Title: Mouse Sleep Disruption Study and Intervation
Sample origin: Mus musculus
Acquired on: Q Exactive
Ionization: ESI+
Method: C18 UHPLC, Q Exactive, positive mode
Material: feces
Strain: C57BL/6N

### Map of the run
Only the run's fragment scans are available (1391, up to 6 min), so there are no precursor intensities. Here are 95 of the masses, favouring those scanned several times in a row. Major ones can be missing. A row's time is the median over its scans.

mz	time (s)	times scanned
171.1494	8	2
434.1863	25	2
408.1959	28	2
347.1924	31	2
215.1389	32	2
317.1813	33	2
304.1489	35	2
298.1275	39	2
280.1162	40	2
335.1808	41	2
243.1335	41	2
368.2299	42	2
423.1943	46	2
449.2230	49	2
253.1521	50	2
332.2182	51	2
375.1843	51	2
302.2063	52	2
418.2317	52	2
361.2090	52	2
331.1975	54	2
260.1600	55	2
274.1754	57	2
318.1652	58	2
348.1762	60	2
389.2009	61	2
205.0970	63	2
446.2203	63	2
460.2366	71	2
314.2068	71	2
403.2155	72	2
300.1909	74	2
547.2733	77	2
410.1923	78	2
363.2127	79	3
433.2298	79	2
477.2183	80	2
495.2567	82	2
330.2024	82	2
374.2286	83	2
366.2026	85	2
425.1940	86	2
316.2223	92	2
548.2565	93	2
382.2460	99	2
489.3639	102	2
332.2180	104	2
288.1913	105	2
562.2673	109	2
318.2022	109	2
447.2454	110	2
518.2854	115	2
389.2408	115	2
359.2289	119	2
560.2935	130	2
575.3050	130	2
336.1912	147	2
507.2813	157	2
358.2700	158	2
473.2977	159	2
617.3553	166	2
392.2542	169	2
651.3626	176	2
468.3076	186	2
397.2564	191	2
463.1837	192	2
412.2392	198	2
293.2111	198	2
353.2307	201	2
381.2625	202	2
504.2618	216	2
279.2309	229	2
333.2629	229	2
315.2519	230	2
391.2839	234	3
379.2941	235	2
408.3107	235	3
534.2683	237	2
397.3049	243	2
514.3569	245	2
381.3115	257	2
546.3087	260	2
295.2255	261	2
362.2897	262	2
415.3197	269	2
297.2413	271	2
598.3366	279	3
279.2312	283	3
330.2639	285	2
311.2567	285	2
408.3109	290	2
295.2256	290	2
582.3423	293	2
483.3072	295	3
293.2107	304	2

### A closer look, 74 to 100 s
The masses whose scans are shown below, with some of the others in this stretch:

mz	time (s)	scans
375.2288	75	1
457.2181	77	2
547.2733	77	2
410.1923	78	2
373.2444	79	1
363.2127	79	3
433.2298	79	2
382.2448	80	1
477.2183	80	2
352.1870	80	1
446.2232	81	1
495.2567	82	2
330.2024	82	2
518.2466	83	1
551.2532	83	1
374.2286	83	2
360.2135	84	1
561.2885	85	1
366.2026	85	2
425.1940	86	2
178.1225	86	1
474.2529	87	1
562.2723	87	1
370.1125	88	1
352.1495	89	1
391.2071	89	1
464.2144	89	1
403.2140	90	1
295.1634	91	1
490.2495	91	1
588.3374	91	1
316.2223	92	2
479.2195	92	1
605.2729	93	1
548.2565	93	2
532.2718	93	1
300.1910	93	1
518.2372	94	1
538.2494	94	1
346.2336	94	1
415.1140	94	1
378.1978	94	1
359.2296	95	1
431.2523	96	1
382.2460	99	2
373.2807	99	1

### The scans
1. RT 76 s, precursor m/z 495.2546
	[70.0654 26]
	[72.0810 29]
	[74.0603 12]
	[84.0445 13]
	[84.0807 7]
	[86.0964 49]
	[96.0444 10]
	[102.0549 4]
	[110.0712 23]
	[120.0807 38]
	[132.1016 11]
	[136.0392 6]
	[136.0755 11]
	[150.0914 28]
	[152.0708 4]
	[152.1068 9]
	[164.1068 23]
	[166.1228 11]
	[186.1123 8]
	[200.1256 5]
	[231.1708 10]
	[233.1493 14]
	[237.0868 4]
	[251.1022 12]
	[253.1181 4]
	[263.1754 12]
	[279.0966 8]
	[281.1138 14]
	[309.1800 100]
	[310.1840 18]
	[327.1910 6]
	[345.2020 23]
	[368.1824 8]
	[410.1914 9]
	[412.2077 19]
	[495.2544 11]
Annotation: Likely formula C22H34N6O7 ([M+H]+, ion C22H35N6O7+). This scan alone may not settle the call. (p = 0.72).
Peaks:
  70.0654: C4H8N+
  72.0810: C4H10N+
  74.0603: C3H8NO+
  84.0445: C4H6NO+
  84.0807: C5H10N+
  86.0964: C5H12N+
  96.0444: C5H6NO+
  102.0549: C4H8NO2+
  110.0712: C5H8N3+
  132.1016: C6H14NO2+
  136.0392: C7H6NO2+
  136.0755: C8H10NO+
  150.0914: C9H12NO+
  152.0708: C8H10NO2+
  152.1068: C9H14NO+
  164.1068: C10H14NO+
  166.1228: C10H16NO+
  186.1123: C9H16NO3+
  231.1708: C11H23N2O3+
  233.1493: C10H21N2O4+
  251.1022: C12H15N2O4+
  263.1754: C15H23N2O2+
  279.0966: C13H15N2O5+
  281.1138: C13H17N2O5+
  309.1800: C16H25N2O4+ loss of C6H10N4O3
  368.1824: C17H26N3O6+ loss of C5H9N3O
  410.1914: C19H28N3O7+ loss of C3H7N3
  412.2077: C19H30N3O7+ loss of C3H5N3
  495.2544: C22H35N6O7+ (precursor)

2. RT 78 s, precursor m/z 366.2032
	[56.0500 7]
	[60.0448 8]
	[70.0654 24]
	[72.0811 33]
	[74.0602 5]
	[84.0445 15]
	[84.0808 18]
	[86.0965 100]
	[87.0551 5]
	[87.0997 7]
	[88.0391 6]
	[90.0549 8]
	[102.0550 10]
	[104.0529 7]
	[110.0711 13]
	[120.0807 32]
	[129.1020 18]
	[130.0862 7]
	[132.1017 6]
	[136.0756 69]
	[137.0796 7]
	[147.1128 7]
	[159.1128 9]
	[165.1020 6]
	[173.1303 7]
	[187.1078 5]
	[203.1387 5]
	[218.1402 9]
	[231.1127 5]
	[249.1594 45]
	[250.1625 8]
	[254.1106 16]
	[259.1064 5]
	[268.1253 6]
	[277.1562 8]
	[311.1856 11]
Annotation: [M+H]+ of C18H27N3O5; a weak lead is Leu-Tyr-Ala, CC(C)CC(N)C(=O)NC(Cc1ccc(O)cc1)C(=O)NC(C)C(=O)O or something close to it. (p = 0.51).
Peaks:
  56.0500: C3H6N+
  60.0448: C2H6NO+
  70.0654: C4H8N+
  72.0811: C4H10N+
  74.0602: C3H8NO+
  84.0445: C4H6NO+
  84.0808: C5H10N+
  86.0965: C5H12N+
  87.0551: C3H7N2O+
  88.0391: C3H6NO2+
  90.0549: C3H8NO2+
  102.0550: C4H8NO2+
  110.0711: C5H8N3+
  130.0862: C6H12NO2+
  132.1017: C6H14NO2+
  136.0756: C8H10NO+
  147.1128: C6H15N2O2+
  159.1128: C7H15N2O2+
  165.1020: C9H13N2O+
  187.1078: C8H15N2O3+ loss of C10H13NO2
  203.1387: C9H19N2O3+ loss of C9H9NO2
  231.1127: C13H15N2O2+ loss of C5H13NO3
  249.1594: C14H21N2O2+ loss of C4H7NO3
  277.1562: C15H21N2O3+ loss of C3H7NO2
  311.1856: C17H27O5+ loss of CHN3
Candidates for C18H27N3O5 [M+H]+, with the chance of each:
  Leu-Tyr-Ala, CC(C)CC(N)C(=O)NC(Cc1ccc(O)cc1)C(=O)NC(C)C(=O)O 0.10
  Ile-Tyr-Ala, CCC(C)C(N)C(=O)NC(Cc1ccc(O)cc1)C(=O)NC(C)C(=O)O 0.06
  none of these 0.84

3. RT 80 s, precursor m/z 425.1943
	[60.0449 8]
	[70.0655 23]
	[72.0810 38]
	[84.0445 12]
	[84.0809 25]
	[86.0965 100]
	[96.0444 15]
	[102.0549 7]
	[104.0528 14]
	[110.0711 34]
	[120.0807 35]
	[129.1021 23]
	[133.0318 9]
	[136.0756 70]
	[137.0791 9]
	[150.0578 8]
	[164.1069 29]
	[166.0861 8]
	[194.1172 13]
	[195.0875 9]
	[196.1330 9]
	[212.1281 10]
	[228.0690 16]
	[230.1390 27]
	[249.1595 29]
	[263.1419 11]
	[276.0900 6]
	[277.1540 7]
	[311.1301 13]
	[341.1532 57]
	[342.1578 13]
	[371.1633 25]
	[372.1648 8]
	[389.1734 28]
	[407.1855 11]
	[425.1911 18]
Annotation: Tentative composition C20H29N2O8+. This scan alone may not settle the call. (p = 0.73).
Peaks:
  60.0449: C2H6NO+
  70.0655: C4H8N+
  72.0810: C4H10N+
  84.0445: C4H6NO+
  84.0809: C5H10N+
  86.0965: C5H12N+
  96.0444: C5H6NO+
  102.0549: C4H8NO2+
  136.0756: C8H10NO+
  164.1069: C10H14NO+
  166.0861: C9H12NO2+
  194.1172: C11H16NO2+
  196.1330: C11H18NO2+
  212.1281: C11H18NO3+
  230.1390: C11H20NO4+ loss of C9H9NO4
  249.1595: C14H21N2O2+ loss of C6H8O6
  263.1419: C19H19O+
  277.1540: C15H21N2O3+ loss of C5H8O5
  425.1911: C20H29N2O8+ (precursor)
Candidates for C20H28N2O8 [M+H]+, with the chance of each:
  O=C(O)C(Cc1ccccc1)NC(=O)C1CCCN1CC(=O)C(O)C(O)C(O)CO (in silico) 0.07
  O=C(O)C(Cc1ccccc1)NC(=O)C1CCCN1CC1(O)OC(CO)C(O)C1O (in silico) 0.05
  none of these 0.88

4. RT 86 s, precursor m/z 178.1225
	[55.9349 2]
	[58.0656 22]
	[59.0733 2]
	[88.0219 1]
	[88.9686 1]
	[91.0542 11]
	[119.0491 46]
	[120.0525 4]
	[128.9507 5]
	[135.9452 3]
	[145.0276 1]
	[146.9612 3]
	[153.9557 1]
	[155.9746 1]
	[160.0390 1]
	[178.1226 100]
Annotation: [M]+ of C11H16NO, probably trimethyl(phenacyl)azanium, C[N+](C)(C)CC(=O)c1ccccc1. This scan alone may not settle the call. (p = 0.72).
Peaks:
  58.0656: C3H8N+ dimethyliminium
  91.0542: C7H7+ loss of C4H9NO
  119.0491: C8H7O+ (*CC(=O)c1ccccc1)
  178.1226: C11H16NO+ (precursor)
Candidates for C11H16NO [M]+, with the chance of each:
  trimethyl(phenacyl)azanium, C[N+](C)(C)CC(=O)c1ccccc1 0.72
  none of these 0.28

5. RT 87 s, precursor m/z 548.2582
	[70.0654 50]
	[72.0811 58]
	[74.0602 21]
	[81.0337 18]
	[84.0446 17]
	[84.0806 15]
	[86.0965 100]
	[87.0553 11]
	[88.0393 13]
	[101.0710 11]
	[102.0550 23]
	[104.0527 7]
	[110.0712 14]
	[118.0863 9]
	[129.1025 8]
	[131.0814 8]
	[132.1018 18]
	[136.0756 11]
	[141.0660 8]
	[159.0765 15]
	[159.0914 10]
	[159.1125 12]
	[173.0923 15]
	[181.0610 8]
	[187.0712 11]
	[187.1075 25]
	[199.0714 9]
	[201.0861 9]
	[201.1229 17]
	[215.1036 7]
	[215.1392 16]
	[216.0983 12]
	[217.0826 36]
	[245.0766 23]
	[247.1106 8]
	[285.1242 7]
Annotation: Tentative composition C22H38N5O11+. (p = 0.78).
Peaks:
  70.0654: C4H8N+
  72.0811: C4H10N+
  74.0602: C3H8NO+
  81.0337: C5H5O+
  84.0446: C4H6NO+
  84.0806: C5H10N+
  86.0965: C5H12N+
  87.0553: C3H7N2O+
  88.0393: C3H6NO2+
  101.0710: C4H9N2O+
  102.0550: C4H8NO2+
  110.0712: C5H8N3+
  118.0863: C5H12NO2+
  131.0814: C5H11N2O2+
  132.1018: C6H14NO2+
  136.0756: C8H10NO+
  141.0660: C6H9N2O2+
  159.0765: C6H11N2O3+
  159.0914: C10H11N2+
  159.1125: C7H15N2O2+
  173.0923: C7H13N2O3+
  181.0610: C8H9N2O3+
  187.0712: C7H11N2O4+
  187.1075: C8H15N2O3+
  199.0714: C8H11N2O4+
  201.0861: C8H13N2O4+
  201.1229: C9H17N2O3+
  215.1036: C9H15N2O4+
  215.1392: C10H19N2O3+
  216.0983: C8H14N3O4+
  217.0826: C8H13N2O5+
  245.0766: C9H13N2O6+
  285.1242: C16H17N2O3+

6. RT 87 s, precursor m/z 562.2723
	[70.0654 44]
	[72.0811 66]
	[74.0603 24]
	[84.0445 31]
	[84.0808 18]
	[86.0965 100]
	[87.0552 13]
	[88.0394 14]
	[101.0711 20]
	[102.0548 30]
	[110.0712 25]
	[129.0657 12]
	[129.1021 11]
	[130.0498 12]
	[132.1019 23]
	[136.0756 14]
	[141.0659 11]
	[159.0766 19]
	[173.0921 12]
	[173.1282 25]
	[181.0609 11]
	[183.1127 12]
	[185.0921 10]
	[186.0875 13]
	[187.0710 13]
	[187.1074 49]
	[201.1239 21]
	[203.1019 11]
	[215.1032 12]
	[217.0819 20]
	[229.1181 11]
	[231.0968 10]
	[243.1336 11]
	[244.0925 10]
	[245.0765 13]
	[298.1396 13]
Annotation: Tentative composition C23H40N5O11+. (p = 0.56).
Peaks:
  70.0654: C4H8N+
  72.0811: C4H10N+
  74.0603: C3H8NO+
  84.0445: C4H6NO+
  84.0808: C5H10N+
  86.0965: C5H12N+
  87.0552: C3H7N2O+
  88.0394: C3H6NO2+
  101.0711: C4H9N2O+
  102.0548: C4H8NO2+
  110.0712: C5H8N3+
  129.0657: C5H9N2O2+
  130.0498: C5H8NO3+
  132.1019: C6H14NO2+
  136.0756: C8H10NO+
  141.0659: C6H9N2O2+
  159.0766: C6H11N2O3+
  173.0921: C7H13N2O3+
  173.1282: C8H17N2O2+
  181.0609: C8H9N2O3+
  183.1127: C9H15N2O2+
  185.0921: C8H13N2O3+
  186.0875: C7H12N3O3+
  187.0710: C7H11N2O4+
  187.1074: C8H15N2O3+
  201.1239: C9H17N2O3+
  203.1019: C8H15N2O4+
  215.1032: C9H15N2O4+
  217.0819: C8H13N2O5+
  229.1181: C10H17N2O4+
  231.0968: C9H15N2O5+
  243.1336: C11H19N2O4+
  244.0925: C9H14N3O5+
  245.0765: C9H13N2O6+
  298.1396: C13H20N3O5+

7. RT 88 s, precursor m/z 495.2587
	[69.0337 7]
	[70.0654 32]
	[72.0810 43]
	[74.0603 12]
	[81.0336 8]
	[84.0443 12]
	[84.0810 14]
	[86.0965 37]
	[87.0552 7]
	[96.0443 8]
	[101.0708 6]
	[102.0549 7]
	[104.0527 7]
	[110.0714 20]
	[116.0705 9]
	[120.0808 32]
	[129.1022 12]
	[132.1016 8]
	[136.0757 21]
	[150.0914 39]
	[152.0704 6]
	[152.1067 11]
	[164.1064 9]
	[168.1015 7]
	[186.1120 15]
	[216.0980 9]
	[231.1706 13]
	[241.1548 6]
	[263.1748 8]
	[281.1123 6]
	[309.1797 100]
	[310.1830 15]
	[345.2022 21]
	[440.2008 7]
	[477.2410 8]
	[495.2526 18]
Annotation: Tentative composition C22H35N6O7+. This scan alone may not settle the call. (p = 0.68).
Peaks:
  69.0337: C4H5O+
  70.0654: C4H8N+
  72.0810: C4H10N+
  74.0603: C3H8NO+
  81.0336: C5H5O+
  84.0443: C4H6NO+
  84.0810: C5H10N+
  86.0965: C5H12N+
  87.0552: C3H7N2O+
  96.0443: C5H6NO+
  101.0708: C4H9N2O+
  102.0549: C4H8NO2+
  110.0714: C5H8N3+
  116.0705: C5H10NO2+
  132.1016: C6H14NO2+
  136.0757: C8H10NO+
  150.0914: C9H12NO+
  152.0704: C8H10NO2+
  152.1067: C9H14NO+
  164.1064: C10H14NO+
  168.1015: C9H14NO2+
  186.1120: C9H16NO3+
  216.0980: C8H14N3O4+
  231.1706: C11H23N2O3+
  241.1548: C12H21N2O3+
  263.1748: C15H23N2O2+
  281.1123: C13H17N2O5+
  309.1797: C16H25N2O4+ loss of C6H10N4O3
  495.2526: C22H35N6O7+ (precursor)

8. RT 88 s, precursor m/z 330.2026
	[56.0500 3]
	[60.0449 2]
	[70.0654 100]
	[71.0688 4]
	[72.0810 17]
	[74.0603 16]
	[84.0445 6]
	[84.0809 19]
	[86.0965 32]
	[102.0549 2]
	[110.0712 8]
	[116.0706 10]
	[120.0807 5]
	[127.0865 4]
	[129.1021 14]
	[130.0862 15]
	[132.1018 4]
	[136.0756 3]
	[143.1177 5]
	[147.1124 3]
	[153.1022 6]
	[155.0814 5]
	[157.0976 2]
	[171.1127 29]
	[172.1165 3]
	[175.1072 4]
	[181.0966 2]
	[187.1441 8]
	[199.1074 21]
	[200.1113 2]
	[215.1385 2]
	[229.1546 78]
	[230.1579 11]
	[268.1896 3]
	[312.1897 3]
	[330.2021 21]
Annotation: Likely formula C15H27N3O5 ([M+H]+, ion C15H28N3O5+). (p = 0.97). Likely class: Carboxylic acids and derivatives.
Peaks:
  70.0654: C4H8N+
  72.0810: C4H10N+
  74.0603: C3H8NO+
  84.0445: C4H6NO+
  84.0809: C5H10N+
  86.0965: C5H12N+
  110.0712: C5H8N3+
  116.0706: C5H10NO2+
  127.0865: C6H11N2O+
  130.0862: C6H12NO2+
  132.1018: C6H14NO2+ loss of C9H14N2O3
  143.1177: C7H15N2O+ loss of C8H13NO4
  153.1022: C8H13N2O+ loss of C7H15NO4
  155.0814: C7H11N2O2+ loss of C8H17NO3
  171.1127: C8H15N2O2+ loss of C7H13NO3
  187.1441: C9H19N2O2+ loss of C6H9NO3
  199.1074: C9H15N2O3+ loss of C6H13NO2
  229.1546: C11H21N2O3+ loss of C4H7NO2
  330.2021: C15H28N3O5+ (precursor)
Candidates for C15H27N3O5 [M+H]+, with the chance of each:
  Thr-Ile-Pro, CCC(C)C(NC(=O)C(N)C(C)O)C(=O)N1CCCC1C(=O)O 0.18
  Thr-Pro-Ile, CCC(C)C(NC(=O)C1CCCN1C(=O)C(N)C(C)O)C(=O)O 0.04
  none of these 0.78

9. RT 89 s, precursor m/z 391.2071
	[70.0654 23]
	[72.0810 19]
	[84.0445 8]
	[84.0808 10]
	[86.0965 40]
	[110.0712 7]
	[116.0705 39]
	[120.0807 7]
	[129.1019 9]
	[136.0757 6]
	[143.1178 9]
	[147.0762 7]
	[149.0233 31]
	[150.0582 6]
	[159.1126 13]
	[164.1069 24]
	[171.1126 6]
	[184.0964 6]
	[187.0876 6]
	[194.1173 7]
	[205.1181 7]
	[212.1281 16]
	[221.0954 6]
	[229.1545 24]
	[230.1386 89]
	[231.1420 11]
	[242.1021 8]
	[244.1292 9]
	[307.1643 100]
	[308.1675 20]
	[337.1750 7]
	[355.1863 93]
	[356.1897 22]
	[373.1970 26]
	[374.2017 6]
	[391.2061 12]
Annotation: Likely formula C17H30N2O8 ([M+H]+, ion C17H31N2O8+). (p = 0.94). Likely class: Carboxylic acids and derivatives.
Peaks:
  70.0654: C4H8N+
  72.0810: C4H10N+
  84.0445: C4H6NO+
  84.0808: C5H10N+
  86.0965: C5H12N+
  116.0705: C5H10NO2+
  136.0757: C8H10NO+
  143.1178: C7H15N2O+
  147.0762: C5H11N2O3+
  149.0233: C8H5O3+
  159.1126: C7H15N2O2+
  164.1069: C10H14NO+
  171.1126: C8H15N2O2+
  184.0964: C9H14NO3+
  187.0876: C11H11N2O+
  194.1173: C11H16NO2+ loss of C6H15NO6
  205.1181: C8H17N2O4+ loss of C9H14O4
  212.1281: C11H18NO3+ loss of C6H13NO5
  229.1545: C11H21N2O3+ loss of C6H10O5
  230.1386: C11H20NO4+ loss of C6H11NO4
  242.1021: C11H16NO5+ loss of C6H15NO3
  307.1643: C16H23N2O4+
  337.1750: C17H25N2O5+ loss of 3 H2O
  355.1863: C17H27N2O6+ loss of 2 H2O
  373.1970: C17H29N2O7+ loss of H2O
  391.2061: C17H31N2O8+ (precursor)
Candidates for C17H30N2O8 [M+H]+, with the chance of each:
  CC(C)CC(NCC(=O)C(O)C(O)C(O)CO)C(=O)N1CCCC1C(=O)O (in silico) 0.15
  none of these 0.85

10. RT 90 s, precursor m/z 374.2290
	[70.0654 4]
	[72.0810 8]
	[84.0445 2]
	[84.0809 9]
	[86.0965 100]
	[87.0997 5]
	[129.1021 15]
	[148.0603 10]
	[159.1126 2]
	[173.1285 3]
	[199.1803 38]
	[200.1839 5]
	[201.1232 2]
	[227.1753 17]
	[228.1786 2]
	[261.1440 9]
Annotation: [M+H]+ of C17H31N3O6; a weak lead is Ile-Ile-Glu, CCC(C)C(N)C(=O)NC(C(=O)NC(CCC(=O)O)C(=O)O)C(C)CC or something close to it. (p = 0.51).
Peaks:
  72.0810: C4H10N+
  84.0809: C5H10N+
  86.0965: C5H12N+
  148.0603: C5H10NO4+
  199.1803: C11H23N2O+ loss of C6H9NO5
  227.1753: C12H23N2O2+ loss of C5H9NO4
  261.1440: C11H21N2O5+ loss of C6H11NO
Candidates for C17H31N3O6 [M+H]+, with the chance of each:
  Ile-Ile-Glu, CCC(C)C(N)C(=O)NC(C(=O)NC(CCC(=O)O)C(=O)O)C(C)CC 0.16
  Leu-Leu-Glu, CC(C)CC(N)C(=O)NC(CC(C)C)C(=O)NC(CCC(=O)O)C(=O)O 0.10
  Ile-Leu-Glu, CCC(C)C(N)C(=O)NC(CC(C)C)C(=O)NC(CCC(=O)O)C(=O)O 0.07
  Leu-Ile-Glu, CCC(C)C(NC(=O)C(N)CC(C)C)C(=O)NC(CCC(=O)O)C(=O)O 0.05
  none of these 0.62

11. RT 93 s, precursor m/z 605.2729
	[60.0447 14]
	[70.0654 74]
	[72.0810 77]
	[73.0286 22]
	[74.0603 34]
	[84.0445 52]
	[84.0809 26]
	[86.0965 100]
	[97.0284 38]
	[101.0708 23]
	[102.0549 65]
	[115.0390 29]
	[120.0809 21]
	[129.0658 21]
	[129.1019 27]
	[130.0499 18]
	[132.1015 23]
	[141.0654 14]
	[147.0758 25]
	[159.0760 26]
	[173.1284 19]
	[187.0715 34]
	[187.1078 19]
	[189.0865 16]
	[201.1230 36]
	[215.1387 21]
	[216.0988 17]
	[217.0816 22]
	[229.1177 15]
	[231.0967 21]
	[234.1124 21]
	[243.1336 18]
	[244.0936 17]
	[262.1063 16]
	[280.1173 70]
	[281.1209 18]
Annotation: Fragments with one fitting formula: 159.0760 C6H11N2O3+, 147.0758 C5H11N2O3+, 141.0654 C6H9N2O2+, 130.0499 C5H8NO3+, 129.0658 C5H9N2O2+, 115.0390 C5H7O3+, 102.0549 C4H8NO2+, 101.0708 C4H9N2O+, 86.0965 C5H12N+, 84.0809 C5H10N+, 84.0445 C4H6NO+, 74.0603 C3H8NO+, 73.0286 C3H5O2+, 72.0810 C4H10N+, 70.0654 C4H8N+, 60.0447 C2H6NO+. Often a marker: 86.0965 (leucine or isoleucine immonium), 84.0809 (lysine or pipecolate immonium), 84.0445 (glutamate or glutamine fragment); isomers are possible. Ranked ion formulas (unconfirmed): C23H45N2O16+, score 0.11. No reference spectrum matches.

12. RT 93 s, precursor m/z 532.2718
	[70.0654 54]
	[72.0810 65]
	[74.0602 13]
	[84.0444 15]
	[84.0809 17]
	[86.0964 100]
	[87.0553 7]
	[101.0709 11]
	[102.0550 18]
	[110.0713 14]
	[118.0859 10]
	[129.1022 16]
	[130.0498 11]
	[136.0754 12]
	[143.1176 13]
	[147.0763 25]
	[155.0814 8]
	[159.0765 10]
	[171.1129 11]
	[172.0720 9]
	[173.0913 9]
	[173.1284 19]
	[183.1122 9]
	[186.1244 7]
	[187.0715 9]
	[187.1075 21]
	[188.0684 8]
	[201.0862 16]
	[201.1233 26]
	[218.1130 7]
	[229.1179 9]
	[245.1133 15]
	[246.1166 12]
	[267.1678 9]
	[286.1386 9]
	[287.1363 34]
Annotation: Fragments with one fitting formula: 173.0913 C7H13N2O3+, 147.0763 C5H11N2O3+, 130.0498 C5H8NO3+, 118.0859 C5H12NO2+, 102.0550 C4H8NO2+, 101.0709 C4H9N2O+, 87.0553 C3H7N2O+, 86.0964 C5H12N+, 84.0809 C5H10N+, 84.0444 C4H6NO+, 74.0602 C3H8NO+, 72.0810 C4H10N+, 70.0654 C4H8N+. Often a marker: 86.0964 (leucine or isoleucine immonium), 84.0809 (lysine or pipecolate immonium), 84.0444 (glutamate or glutamine fragment); isomers are possible. No confident formula. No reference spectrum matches.

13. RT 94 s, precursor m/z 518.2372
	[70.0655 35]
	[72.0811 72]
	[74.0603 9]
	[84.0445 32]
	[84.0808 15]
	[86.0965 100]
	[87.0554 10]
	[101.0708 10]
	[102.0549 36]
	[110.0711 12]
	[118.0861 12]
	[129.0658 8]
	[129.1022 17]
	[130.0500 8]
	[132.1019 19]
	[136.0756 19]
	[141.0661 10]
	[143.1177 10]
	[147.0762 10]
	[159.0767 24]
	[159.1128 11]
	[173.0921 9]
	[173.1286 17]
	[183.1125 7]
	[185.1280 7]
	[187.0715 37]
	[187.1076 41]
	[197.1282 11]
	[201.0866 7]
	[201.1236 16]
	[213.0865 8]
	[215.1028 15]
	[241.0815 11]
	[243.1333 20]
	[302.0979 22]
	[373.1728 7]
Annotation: Fragments with one fitting formula: 147.0762 C5H11N2O3+, 130.0500 C5H8NO3+, 129.0658 C5H9N2O2+, 118.0861 C5H12NO2+, 102.0549 C4H8NO2+, 101.0708 C4H9N2O+, 87.0554 C3H7N2O+, 86.0965 C5H12N+, 84.0808 C5H10N+, 84.0445 C4H6NO+, 74.0603 C3H8NO+, 72.0811 C4H10N+, 70.0655 C4H8N+. Often a marker: 86.0965 (leucine or isoleucine immonium), 84.0808 (lysine or pipecolate immonium), 84.0445 (glutamate or glutamine fragment); isomers are possible. No confident formula. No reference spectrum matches.

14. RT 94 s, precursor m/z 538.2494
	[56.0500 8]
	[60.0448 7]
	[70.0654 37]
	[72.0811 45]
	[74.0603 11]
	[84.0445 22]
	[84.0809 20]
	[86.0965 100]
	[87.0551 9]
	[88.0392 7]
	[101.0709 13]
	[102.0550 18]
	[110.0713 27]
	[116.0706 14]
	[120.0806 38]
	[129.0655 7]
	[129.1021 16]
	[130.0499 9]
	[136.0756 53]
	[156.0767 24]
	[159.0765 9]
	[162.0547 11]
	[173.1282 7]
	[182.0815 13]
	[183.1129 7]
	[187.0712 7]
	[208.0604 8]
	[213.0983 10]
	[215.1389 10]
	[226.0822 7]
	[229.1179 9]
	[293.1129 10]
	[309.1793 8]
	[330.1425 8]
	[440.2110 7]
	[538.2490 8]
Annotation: Fragments with one fitting formula: 130.0499 C5H8NO3+, 129.0655 C5H9N2O2+, 116.0706 C5H10NO2+, 102.0550 C4H8NO2+, 101.0709 C4H9N2O+, 88.0392 C3H6NO2+, 87.0551 C3H7N2O+, 86.0965 C5H12N+, 84.0809 C5H10N+, 84.0445 C4H6NO+, 74.0603 C3H8NO+, 72.0811 C4H10N+, 70.0654 C4H8N+, 60.0448 C2H6NO+, 56.0500 C3H6N+. Often a marker: 86.0965 (leucine or isoleucine immonium), 84.0809 (lysine or pipecolate immonium), 84.0445 (glutamate or glutamine fragment); isomers are possible. No confident formula. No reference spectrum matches.

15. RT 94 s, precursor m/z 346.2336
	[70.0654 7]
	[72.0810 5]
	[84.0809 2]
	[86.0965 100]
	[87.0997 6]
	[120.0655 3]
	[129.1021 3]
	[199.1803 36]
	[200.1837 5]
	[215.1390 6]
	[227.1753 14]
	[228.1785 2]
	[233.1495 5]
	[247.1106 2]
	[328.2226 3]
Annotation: [M+H]+ of C16H31N3O5; a weak lead is Leu-Leu-Thr, CC(C)CC(N)C(=O)NC(CC(C)C)C(=O)NC(C(=O)O)C(C)O or something close to it. (p = 0.51). Likely class: Polypeptides.
Peaks:
  70.0654: C4H8N+
  72.0810: C4H10N+
  86.0965: C5H12N+
  199.1803: C11H23N2O+ loss of C5H9NO4
  215.1390: C10H19N2O3+ loss of C6H13NO2
  227.1753: C12H23N2O2+ loss of C4H9NO3
  233.1495: C10H21N2O4+ loss of C6H11NO

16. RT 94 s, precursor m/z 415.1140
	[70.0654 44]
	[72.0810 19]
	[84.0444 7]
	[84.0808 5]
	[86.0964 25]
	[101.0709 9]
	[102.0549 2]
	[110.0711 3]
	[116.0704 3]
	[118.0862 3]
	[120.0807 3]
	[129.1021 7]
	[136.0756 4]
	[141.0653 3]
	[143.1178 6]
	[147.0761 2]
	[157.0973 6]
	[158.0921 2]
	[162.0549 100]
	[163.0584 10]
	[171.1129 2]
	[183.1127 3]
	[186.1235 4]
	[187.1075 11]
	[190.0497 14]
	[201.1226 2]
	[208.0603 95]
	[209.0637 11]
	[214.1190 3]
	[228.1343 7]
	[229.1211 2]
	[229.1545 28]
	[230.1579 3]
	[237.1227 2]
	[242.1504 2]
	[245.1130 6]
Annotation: Tentative composition C20H19N2O8+. (p = 0.71).
Peaks:
  70.0654: C4H8N+
  72.0810: C4H10N+
  84.0444: C4H6NO+
  84.0808: C5H10N+
  101.0709: C4H9N2O+
  162.0549: C9H8NO2+
  190.0497: C10H8NO3+
  208.0603: C10H10NO4+

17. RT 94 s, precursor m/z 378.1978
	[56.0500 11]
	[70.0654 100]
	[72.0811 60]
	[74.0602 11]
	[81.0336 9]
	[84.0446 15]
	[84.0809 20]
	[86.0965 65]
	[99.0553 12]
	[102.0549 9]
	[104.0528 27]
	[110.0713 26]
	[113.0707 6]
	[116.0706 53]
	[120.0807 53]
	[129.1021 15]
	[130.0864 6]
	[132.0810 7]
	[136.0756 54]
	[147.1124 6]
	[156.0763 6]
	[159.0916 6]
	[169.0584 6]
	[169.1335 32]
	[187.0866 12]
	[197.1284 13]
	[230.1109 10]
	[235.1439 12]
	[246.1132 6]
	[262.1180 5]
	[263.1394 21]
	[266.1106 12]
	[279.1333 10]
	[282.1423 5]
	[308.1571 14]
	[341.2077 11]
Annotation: Fragments with one fitting formula: 159.0916 C10H11N2+, 156.0763 C6H10N3O2+, 147.1124 C6H15N2O2+, 132.0810 C9H10N+, 130.0864 C6H12NO2+, 116.0706 C5H10NO2+, 113.0707 C5H9N2O+, 102.0549 C4H8NO2+, 99.0553 C4H7N2O+, 86.0965 C5H12N+, 84.0809 C5H10N+, 84.0446 C4H6NO+, 81.0336 C5H5O+, 74.0602 C3H8NO+, 72.0811 C4H10N+, 70.0654 C4H8N+, 56.0500 C3H6N+. Often a marker: 86.0965 (leucine or isoleucine immonium), 84.0809 (lysine or pipecolate immonium), 70.0654 (proline immonium); isomers are possible. No confident formula. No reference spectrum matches.

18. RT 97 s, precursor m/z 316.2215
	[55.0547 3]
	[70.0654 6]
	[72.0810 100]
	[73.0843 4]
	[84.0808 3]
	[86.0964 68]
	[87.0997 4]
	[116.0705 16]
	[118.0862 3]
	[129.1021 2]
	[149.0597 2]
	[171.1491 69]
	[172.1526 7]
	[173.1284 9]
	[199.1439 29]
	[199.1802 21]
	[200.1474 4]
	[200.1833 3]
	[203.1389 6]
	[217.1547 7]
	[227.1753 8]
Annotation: [M+H]+ of C15H29N3O4; probably CC(C)C(N)C(=O)NC(C(=O)NC(C(=O)O)C(C)C)C(C)C or a near isomer. (p = 0.70). Likely class: Polypeptides.
Peaks:
  70.0654: C4H8N+
  72.0810: C4H10N+
  86.0964: C5H12N+
  116.0705: C5H10NO2+
  171.1491: C9H19N2O+ loss of C6H11NO3
  173.1284: C8H17N2O2+ loss of C7H13NO2
  199.1439: C10H19N2O2+ loss of C5H11NO2
  199.1802: C11H23N2O+ loss of C4H7NO3
  203.1389: C9H19N2O3+ loss of C6H11NO
  217.1547: C10H21N2O3+ loss of C5H9NO
  227.1753: C12H23N2O2+ loss of C3H7NO2

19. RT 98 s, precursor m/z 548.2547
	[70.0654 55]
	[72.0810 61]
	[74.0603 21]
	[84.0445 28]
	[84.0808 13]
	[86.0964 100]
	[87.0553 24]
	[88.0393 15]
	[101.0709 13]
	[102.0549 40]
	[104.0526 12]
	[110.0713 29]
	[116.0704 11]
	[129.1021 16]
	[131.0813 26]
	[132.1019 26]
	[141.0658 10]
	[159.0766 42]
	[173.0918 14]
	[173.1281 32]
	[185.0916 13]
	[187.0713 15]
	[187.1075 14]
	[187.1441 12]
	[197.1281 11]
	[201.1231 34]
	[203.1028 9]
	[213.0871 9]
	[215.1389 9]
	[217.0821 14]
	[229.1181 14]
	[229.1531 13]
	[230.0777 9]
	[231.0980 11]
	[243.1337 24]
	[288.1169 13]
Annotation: Tentative composition C22H38N5O11+. This scan alone may not settle the call. (p = 0.65).
Peaks:
  70.0654: C4H8N+
  72.0810: C4H10N+
  74.0603: C3H8NO+
  84.0445: C4H6NO+
  84.0808: C5H10N+
  86.0964: C5H12N+
  87.0553: C3H7N2O+
  88.0393: C3H6NO2+
  101.0709: C4H9N2O+
  102.0549: C4H8NO2+
  110.0713: C5H8N3+
  116.0704: C5H10NO2+
  131.0813: C5H11N2O2+
  132.1019: C6H14NO2+
  141.0658: C6H9N2O2+
  159.0766: C6H11N2O3+
  173.0918: C7H13N2O3+
  173.1281: C8H17N2O2+
  185.0916: C8H13N2O3+
  187.0713: C7H11N2O4+
  187.1075: C8H15N2O3+
  187.1441: C9H19N2O2+
  197.1281: C10H17N2O2+
  201.1231: C9H17N2O3+
  203.1028: C8H15N2O4+
  213.0871: C9H13N2O4+
  215.1389: C10H19N2O3+
  217.0821: C8H13N2O5+
  229.1181: C10H17N2O4+
  230.0777: C8H12N3O5+
  231.0980: C9H15N2O5+
  243.1337: C11H19N2O4+

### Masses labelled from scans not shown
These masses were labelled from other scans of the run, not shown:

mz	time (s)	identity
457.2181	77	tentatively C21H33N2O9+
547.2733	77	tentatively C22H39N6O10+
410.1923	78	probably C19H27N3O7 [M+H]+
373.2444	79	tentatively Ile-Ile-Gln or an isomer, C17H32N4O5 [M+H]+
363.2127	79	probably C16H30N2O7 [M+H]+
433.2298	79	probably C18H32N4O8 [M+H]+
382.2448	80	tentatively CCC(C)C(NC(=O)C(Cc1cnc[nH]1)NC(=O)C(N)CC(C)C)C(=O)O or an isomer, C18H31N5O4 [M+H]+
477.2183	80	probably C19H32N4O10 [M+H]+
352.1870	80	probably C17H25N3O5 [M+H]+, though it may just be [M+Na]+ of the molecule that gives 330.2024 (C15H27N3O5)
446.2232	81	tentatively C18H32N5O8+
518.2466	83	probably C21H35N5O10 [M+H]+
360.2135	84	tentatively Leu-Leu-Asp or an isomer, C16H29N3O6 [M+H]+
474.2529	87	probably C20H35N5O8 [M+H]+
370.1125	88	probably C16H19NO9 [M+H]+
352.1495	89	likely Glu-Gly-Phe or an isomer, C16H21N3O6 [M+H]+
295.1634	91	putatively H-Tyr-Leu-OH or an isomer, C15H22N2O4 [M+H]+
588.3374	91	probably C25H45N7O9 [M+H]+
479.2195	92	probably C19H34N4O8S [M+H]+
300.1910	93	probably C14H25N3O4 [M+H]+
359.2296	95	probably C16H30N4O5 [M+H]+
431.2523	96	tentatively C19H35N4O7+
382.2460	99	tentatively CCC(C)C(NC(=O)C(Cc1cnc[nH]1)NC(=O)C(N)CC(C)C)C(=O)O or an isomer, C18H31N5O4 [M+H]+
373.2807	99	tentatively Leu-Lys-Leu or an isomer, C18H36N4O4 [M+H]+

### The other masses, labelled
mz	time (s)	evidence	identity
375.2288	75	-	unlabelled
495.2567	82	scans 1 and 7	probably C22H34N6O7 [M+H]+
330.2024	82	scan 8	probably C15H27N3O5 [M+H]+
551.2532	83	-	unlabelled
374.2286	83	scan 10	tentatively Ile-Ile-Glu or an isomer, C17H31N3O6 [M+H]+
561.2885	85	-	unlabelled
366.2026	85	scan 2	tentatively Leu-Tyr-Ala or an isomer, C18H27N3O5 [M+H]+
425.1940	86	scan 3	tentatively C20H29N2O8+
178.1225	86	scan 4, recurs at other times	likely trimethyl(phenacyl)azanium, C11H16NO [M]+ (perhaps background, or a peak's tail)
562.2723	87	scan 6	tentatively C23H40N5O11+
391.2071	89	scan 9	probably C17H30N2O8 [M+H]+
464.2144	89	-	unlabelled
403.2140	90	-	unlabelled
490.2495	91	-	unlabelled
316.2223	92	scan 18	likely CC(C)C(N)C(=O)NC(C(=O)NC(C(=O)O)C(C)C)C(C)C or an isomer, C15H29N3O4 [M+H]+
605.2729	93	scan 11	unlabelled
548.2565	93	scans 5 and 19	tentatively C22H38N5O11+
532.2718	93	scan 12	unlabelled
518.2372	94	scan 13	unlabelled
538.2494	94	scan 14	unlabelled
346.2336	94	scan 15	tentatively Leu-Leu-Thr or an isomer, C16H31N3O5 [M+H]+
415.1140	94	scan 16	tentatively C20H19N2O8+
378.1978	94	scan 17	unlabelled